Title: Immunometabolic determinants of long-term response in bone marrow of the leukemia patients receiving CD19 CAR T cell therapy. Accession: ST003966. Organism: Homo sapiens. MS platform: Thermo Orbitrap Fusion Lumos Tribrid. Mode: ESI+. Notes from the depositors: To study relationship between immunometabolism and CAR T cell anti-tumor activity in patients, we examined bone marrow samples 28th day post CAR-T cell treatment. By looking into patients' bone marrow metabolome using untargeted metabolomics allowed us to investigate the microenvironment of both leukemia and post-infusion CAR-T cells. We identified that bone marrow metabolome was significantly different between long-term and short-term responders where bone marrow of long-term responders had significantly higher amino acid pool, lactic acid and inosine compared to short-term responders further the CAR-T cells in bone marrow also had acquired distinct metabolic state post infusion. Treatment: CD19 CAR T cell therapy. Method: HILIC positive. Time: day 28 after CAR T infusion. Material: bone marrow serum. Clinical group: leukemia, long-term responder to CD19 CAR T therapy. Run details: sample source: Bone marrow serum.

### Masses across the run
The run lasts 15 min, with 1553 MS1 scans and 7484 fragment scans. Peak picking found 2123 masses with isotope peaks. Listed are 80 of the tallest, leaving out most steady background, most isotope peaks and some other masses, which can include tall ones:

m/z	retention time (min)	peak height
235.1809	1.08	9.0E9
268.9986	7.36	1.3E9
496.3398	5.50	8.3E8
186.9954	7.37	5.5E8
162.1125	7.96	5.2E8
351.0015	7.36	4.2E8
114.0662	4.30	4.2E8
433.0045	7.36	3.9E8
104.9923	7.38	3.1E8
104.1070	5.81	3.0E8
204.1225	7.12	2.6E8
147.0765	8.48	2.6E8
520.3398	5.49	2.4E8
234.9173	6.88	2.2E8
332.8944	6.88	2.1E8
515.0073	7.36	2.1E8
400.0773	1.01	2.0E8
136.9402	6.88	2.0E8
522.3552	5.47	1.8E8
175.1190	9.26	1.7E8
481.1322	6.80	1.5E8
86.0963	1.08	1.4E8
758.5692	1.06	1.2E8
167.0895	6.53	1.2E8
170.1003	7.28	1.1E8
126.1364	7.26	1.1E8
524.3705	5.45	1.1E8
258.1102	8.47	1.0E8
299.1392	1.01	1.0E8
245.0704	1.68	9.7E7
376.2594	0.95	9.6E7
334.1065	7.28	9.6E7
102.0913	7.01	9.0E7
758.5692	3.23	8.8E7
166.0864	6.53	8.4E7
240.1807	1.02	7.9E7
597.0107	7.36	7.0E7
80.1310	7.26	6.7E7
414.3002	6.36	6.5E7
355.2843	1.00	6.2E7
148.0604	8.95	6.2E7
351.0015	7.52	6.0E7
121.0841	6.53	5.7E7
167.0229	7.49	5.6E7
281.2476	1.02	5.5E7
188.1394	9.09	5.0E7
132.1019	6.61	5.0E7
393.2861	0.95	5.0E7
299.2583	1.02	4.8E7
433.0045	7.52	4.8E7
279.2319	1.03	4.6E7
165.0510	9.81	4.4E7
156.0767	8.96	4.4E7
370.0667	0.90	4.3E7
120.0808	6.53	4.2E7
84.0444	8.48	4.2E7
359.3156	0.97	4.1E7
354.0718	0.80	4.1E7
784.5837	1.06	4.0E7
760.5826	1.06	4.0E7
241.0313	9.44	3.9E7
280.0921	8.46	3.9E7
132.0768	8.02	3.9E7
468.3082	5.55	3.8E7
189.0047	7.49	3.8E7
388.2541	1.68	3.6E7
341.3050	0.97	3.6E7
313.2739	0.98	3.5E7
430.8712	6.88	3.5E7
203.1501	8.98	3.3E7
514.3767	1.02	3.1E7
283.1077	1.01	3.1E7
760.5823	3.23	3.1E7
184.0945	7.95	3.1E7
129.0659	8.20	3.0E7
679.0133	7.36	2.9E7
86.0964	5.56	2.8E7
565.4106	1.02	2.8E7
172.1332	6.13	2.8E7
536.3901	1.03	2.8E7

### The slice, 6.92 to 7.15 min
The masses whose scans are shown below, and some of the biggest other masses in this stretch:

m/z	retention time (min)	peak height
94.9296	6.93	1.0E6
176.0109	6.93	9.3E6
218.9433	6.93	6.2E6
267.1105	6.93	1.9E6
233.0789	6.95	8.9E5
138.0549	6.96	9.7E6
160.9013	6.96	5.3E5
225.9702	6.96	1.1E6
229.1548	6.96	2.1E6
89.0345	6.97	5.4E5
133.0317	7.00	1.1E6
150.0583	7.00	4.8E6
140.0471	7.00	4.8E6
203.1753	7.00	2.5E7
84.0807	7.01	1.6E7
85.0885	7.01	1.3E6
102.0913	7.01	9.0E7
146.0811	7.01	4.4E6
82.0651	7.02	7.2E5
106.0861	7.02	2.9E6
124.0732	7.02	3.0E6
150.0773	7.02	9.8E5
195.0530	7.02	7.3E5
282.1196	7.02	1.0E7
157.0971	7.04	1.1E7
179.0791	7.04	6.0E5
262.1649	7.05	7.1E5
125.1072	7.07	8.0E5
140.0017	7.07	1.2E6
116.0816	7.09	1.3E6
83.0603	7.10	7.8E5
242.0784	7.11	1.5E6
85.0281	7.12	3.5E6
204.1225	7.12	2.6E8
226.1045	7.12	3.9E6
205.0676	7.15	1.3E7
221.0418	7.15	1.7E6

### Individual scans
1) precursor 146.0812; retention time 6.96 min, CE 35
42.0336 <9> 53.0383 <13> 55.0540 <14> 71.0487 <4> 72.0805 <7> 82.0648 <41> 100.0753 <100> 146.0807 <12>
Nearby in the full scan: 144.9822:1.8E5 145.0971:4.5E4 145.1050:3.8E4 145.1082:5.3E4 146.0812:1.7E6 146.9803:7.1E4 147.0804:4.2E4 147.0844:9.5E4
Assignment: Ion C6H12NO3+, likely [M+H]+ of C6H11NO3; structure open. Class: Carboxylic acids and derivatives.
Fragment ions: 42.0336 C2H4N+; 53.0383 C4H5+; 55.0540 C4H7+; 71.0487 C4H7O+; 72.0805 C4H10N+; 82.0648 C5H8N+; 100.0753 C5H10NO+; 146.0807 C6H12NO3+ precursor
Ranked candidates for C6H11NO3 [M+H]+: 30% CN1CC(O)CC1C(=O)O; 9% O=C(O)C1CCC(O)CN1; 61% not listed

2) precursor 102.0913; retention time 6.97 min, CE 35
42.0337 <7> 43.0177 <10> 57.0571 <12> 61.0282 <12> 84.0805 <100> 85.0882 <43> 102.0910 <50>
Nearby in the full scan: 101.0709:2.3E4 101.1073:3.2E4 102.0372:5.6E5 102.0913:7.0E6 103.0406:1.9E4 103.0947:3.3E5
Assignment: The ion is C5H12NO+.
Fragment ions: 42.0337 C2H4N+; 43.0177 C2H3O+; 84.0805 C5H10N+; 102.0910 C5H12NO+ precursor

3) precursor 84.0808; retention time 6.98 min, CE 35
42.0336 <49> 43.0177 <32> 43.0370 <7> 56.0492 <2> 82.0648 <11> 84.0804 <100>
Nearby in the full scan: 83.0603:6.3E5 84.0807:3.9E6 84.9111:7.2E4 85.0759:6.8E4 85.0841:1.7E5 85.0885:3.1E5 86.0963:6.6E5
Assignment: Comes out with scan 2, and the two masses fit one molecule, C5H11NO, as [M+H]+ there and [M+H-H2O]+ here. The ion is then C5H10N+.

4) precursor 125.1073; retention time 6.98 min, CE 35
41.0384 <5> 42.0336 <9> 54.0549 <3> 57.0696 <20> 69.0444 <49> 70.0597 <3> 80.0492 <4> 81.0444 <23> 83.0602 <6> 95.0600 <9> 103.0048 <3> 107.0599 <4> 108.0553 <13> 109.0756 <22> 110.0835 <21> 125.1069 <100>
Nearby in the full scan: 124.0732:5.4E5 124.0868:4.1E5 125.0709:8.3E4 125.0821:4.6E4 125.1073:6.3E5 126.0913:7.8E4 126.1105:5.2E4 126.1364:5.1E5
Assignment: The ion is C7H13N2+.
Fragment ions: 41.0384 C3H5+; 42.0336 C2H4N+; 57.0696 C4H9+; 69.0444 C3H5N2+; 80.0492 C5H6N+; 81.0444 C4H5N2+; 83.0602 C4H7N2+; 95.0600 C5H7N2+; 109.0756 C6H9N2+; 125.1069 C7H13N2+ precursor

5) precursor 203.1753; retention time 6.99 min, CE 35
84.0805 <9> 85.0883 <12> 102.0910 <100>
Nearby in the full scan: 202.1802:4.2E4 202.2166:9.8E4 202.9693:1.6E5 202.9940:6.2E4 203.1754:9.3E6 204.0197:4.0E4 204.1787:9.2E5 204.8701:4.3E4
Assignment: Comes out with scan 2, and the two masses fit one molecule, C5H11NO, as [M+H]+ there and [2M+H]+ here. The ion is then C10H23N2O2+.
Fragment ions: 84.0805 C5H10N+; 102.0910 C5H12NO+

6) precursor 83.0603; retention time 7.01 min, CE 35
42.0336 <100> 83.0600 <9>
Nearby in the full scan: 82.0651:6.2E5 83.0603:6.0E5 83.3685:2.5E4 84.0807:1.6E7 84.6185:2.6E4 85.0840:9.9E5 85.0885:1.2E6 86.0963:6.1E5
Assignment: The ion is C4H7N2+.
Fragment ions: 42.0336 C2H4N+; 83.0600 C4H7N2+ precursor

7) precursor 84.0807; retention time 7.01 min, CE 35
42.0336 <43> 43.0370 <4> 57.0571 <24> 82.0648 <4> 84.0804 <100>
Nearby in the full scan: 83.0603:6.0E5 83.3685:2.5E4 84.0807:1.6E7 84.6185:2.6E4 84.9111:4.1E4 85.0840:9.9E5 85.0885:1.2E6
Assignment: Appears at about the same time as scan 2, and the two masses fit one molecule, C5H11NO, as [M+H]+ there and [M+H-H2O]+ here. That would make the ion C5H10N+.
Fragment ions: 42.0336 C2H4N+; 84.0804 C5H10N+ precursor

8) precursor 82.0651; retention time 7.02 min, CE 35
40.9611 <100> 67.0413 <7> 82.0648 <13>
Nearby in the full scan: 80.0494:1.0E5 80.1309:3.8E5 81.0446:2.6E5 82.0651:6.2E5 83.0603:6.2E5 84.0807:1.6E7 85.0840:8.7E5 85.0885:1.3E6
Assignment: Elutes with scan 1, which has this ion among its fragments, so it may be a piece formed before the scan. Going by this scan only: Tentative composition C5H8N+. Much of the strong signal is not assigned to this ion.

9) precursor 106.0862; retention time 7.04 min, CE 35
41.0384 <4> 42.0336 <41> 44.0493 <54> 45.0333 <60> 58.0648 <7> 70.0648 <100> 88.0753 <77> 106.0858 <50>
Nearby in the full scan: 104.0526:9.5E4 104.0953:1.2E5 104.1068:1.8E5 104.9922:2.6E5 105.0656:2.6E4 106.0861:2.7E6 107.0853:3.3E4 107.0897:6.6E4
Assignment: [M+H]+, C4H11NO2, OCCNCCO, Diethanolamine [level 2].
Fragment ions: 41.0384 C3H5+; 42.0336 C2H4N+; 44.0493 C2H6N+; 45.0333 C2H5O+; 70.0648 C4H8N+; 88.0753 C4H10NO+; 106.0858 C4H12NO2+ precursor

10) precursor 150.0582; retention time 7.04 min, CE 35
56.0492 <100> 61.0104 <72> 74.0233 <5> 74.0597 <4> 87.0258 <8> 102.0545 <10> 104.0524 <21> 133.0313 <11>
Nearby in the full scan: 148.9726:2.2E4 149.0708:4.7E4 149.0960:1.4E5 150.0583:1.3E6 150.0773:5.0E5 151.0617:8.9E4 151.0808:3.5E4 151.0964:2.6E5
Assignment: [M+H]+ of Methionine (C5H11NO2S); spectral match. CSCCC(N)C(=O)O.
Fragment ions: 56.0492 C3H6N+; 61.0104 C2H5S+; 74.0233 C2H4NO2+; 74.0597 C3H8NO+; 87.0258 C4H7S+; 102.0545 C4H8NO2+; 104.0524 C4H10NS+; 133.0313 C5H9O2S+

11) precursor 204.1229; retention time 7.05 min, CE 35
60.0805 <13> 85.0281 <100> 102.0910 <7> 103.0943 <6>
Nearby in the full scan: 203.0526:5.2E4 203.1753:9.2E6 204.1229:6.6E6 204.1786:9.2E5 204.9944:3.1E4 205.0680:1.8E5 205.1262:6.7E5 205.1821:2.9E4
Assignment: The ion is C9H18NO4+. Class: Carboxylic acids and derivatives.
Fragment ions: 60.0805 C3H10N+; 85.0281 C4H5O2+; 102.0910 C5H12NO+

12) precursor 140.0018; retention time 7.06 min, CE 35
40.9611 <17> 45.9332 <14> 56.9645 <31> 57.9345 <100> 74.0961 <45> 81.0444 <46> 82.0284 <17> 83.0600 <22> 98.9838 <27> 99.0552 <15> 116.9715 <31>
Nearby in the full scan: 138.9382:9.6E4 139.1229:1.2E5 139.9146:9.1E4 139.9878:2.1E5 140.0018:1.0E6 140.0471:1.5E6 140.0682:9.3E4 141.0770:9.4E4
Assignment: Reads as inorganic or metal-containing ion. A better scan would help confirm this. The spectrum may be mixed.

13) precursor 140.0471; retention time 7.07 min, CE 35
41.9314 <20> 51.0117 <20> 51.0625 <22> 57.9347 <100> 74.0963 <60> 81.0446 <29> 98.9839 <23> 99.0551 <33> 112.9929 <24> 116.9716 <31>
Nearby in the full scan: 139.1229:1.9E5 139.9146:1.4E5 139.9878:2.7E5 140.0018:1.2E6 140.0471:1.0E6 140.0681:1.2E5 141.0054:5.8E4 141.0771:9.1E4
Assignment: Appears at about the same time as scan 2, and the two masses fit one molecule, C5H11NO, as [M+H]+ there and [M+K]+ here. The ion is then C5H11KNO+.

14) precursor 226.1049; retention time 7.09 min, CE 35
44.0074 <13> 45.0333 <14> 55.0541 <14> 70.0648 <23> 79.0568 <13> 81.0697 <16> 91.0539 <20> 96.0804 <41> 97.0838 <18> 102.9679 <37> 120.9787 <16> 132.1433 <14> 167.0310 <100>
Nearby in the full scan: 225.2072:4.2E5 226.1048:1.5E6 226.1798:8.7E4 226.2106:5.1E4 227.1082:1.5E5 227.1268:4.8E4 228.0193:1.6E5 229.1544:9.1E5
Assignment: Elutes with scan 11, and the two masses fit one molecule, C9H17NO4, as [M+H]+ there and [M+Na]+ here. [M+Na]+ of C9H17NO4; best candidate, uncertain: Acetylcarnitine, CC(=O)OC(CC(=O)O)C[N+](C)(C)C.
Fragment ions: 45.0333 C2H5O+; 55.0541 C4H7+; 70.0648 C4H8N+; 81.0697 C6H9+; 91.0539 C7H7+; 96.0804 C6H10N+; 167.0310 C6H8NaO4+
Ranked candidates: 59% Acetylcarnitine, CC(=O)OC(CC(=O)O)C[N+](C)(C)C as [M+Na]+; 3% C[N+](C)(C)CC(CC(=O)[O-])CC(=O)O as [M+Na]+ (in silico); 38% not listed

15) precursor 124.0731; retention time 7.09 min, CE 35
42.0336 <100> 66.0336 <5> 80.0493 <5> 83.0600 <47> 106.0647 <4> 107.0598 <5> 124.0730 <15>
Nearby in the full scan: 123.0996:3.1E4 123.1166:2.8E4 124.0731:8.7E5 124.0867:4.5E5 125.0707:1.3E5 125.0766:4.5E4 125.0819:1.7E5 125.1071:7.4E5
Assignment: Appears at about the same time as scan 2, and the two masses fit one molecule, C5H11NO, as [M+H]+ there and [M+Na]+ here. That would make the ion C5H11NNaO+.
Fragment ions: 42.0336 C2H4N+; 124.0730 C5H11NNaO+ precursor

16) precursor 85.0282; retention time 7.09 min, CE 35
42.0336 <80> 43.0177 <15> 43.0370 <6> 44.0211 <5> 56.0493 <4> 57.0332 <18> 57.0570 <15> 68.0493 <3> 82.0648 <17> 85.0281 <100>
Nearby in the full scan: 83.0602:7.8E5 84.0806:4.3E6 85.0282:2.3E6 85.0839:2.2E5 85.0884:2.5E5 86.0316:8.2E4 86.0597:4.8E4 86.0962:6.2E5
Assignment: Appears at about the same time as scan 11, which has this ion among its fragments, so it may be a piece formed before the scan. Without that clue: The ion is C4H5O2+. Possibly formed in the source.

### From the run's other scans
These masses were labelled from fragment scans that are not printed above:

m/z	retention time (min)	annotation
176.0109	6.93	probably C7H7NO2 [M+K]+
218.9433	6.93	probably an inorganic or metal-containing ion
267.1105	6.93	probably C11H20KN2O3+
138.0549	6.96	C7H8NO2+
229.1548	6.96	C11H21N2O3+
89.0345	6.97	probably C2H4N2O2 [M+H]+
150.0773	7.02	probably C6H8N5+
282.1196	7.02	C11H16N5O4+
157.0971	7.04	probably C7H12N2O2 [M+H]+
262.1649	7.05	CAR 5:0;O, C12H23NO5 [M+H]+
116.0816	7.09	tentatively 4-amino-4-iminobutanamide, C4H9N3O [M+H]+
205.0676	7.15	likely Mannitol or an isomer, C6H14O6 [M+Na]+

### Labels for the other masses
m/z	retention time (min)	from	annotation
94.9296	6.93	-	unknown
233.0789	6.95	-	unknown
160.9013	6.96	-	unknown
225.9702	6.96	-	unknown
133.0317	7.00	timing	probably [M+H-NH3]+ of the molecule that gives 150.0583 (putatively Methionine)
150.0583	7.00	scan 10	putatively Methionine, C5H11NO2S [M+H]+
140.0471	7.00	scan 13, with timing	probably [M+K]+ of the molecule that gives 124.0732 (C5H11NO)
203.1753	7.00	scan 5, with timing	probably [2M+H]+ of the molecule that gives 124.0732 (C5H11NO)
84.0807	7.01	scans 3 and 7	tentatively C5H10N+
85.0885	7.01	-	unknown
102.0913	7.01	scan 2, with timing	probably [M+H]+ of the molecule that gives 124.0732 (C5H11NO)
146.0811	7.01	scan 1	probably C6H11NO3 [M+H]+
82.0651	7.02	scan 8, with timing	C5H8N+, probably an in-source fragment of the molecule that gives 146.0811 (C6H11NO3)
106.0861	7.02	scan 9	putatively Diethanolamine, C4H11NO2 [M+H]+, usually a lab contaminant
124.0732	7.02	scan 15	probably C5H11NO [M+Na]+
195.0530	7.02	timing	probably [M+K]+ of the molecule that gives 157.0971 (C7H12N2O2)
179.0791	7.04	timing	probably [M+Na]+ of the molecule that gives 157.0971 (C7H12N2O2)
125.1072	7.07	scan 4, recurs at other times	C7H13N2+ (perhaps background, or a peak's tail)
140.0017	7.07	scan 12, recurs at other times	probably an inorganic or metal-containing ion (perhaps background, or a peak's tail)
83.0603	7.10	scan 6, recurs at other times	C4H7N2+ (perhaps background, or a peak's tail)
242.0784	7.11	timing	probably [M+K]+ of the molecule that gives 226.1045 (tentatively Acetylcarnitine)
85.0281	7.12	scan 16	probably C4H5O2+
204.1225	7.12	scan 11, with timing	probably [M+H]+ of the molecule that gives 226.1045 (tentatively Acetylcarnitine)
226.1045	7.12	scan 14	tentatively Acetylcarnitine, C9H17NO4 [M+Na]+
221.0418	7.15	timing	probably [M+K]+ of the molecule that gives 205.0676 (likely Mannitol or an isomer)

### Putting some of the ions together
- At 7.00 min, 2 masses probably come from one molecule, putatively Methionine (C5H11NO2S): 150.0583 [M+H]+ and 133.0317 [M+H-NH3]+.
- At 7.01 min, 2 masses probably come from one molecule, C6H11NO3: 146.0811 [M+H]+ and 82.0651 fragment.
- At 7.02 min, 4 masses probably come from one molecule, C5H11NO: 124.0732 [M+Na]+, 102.0913 [M+H]+, 140.0471 [M+K]+ and 203.1753 [2M+H]+.
- At 7.04 min, 3 masses probably come from one molecule, C7H12N2O2: 157.0971 [M+H]+, 179.0791 [M+Na]+ and 195.0530 [M+K]+.
- At 7.12 min, 3 masses probably come from one molecule, tentatively Acetylcarnitine (C9H17NO4): 226.1045 [M+Na]+, 204.1225 [M+H]+ and 242.0784 [M+K]+.
- At 7.15 min, 2 masses probably come from one molecule, likely Mannitol or an isomer (C6H14O6): 205.0676 [M+Na]+ and 221.0418 [M+K]+.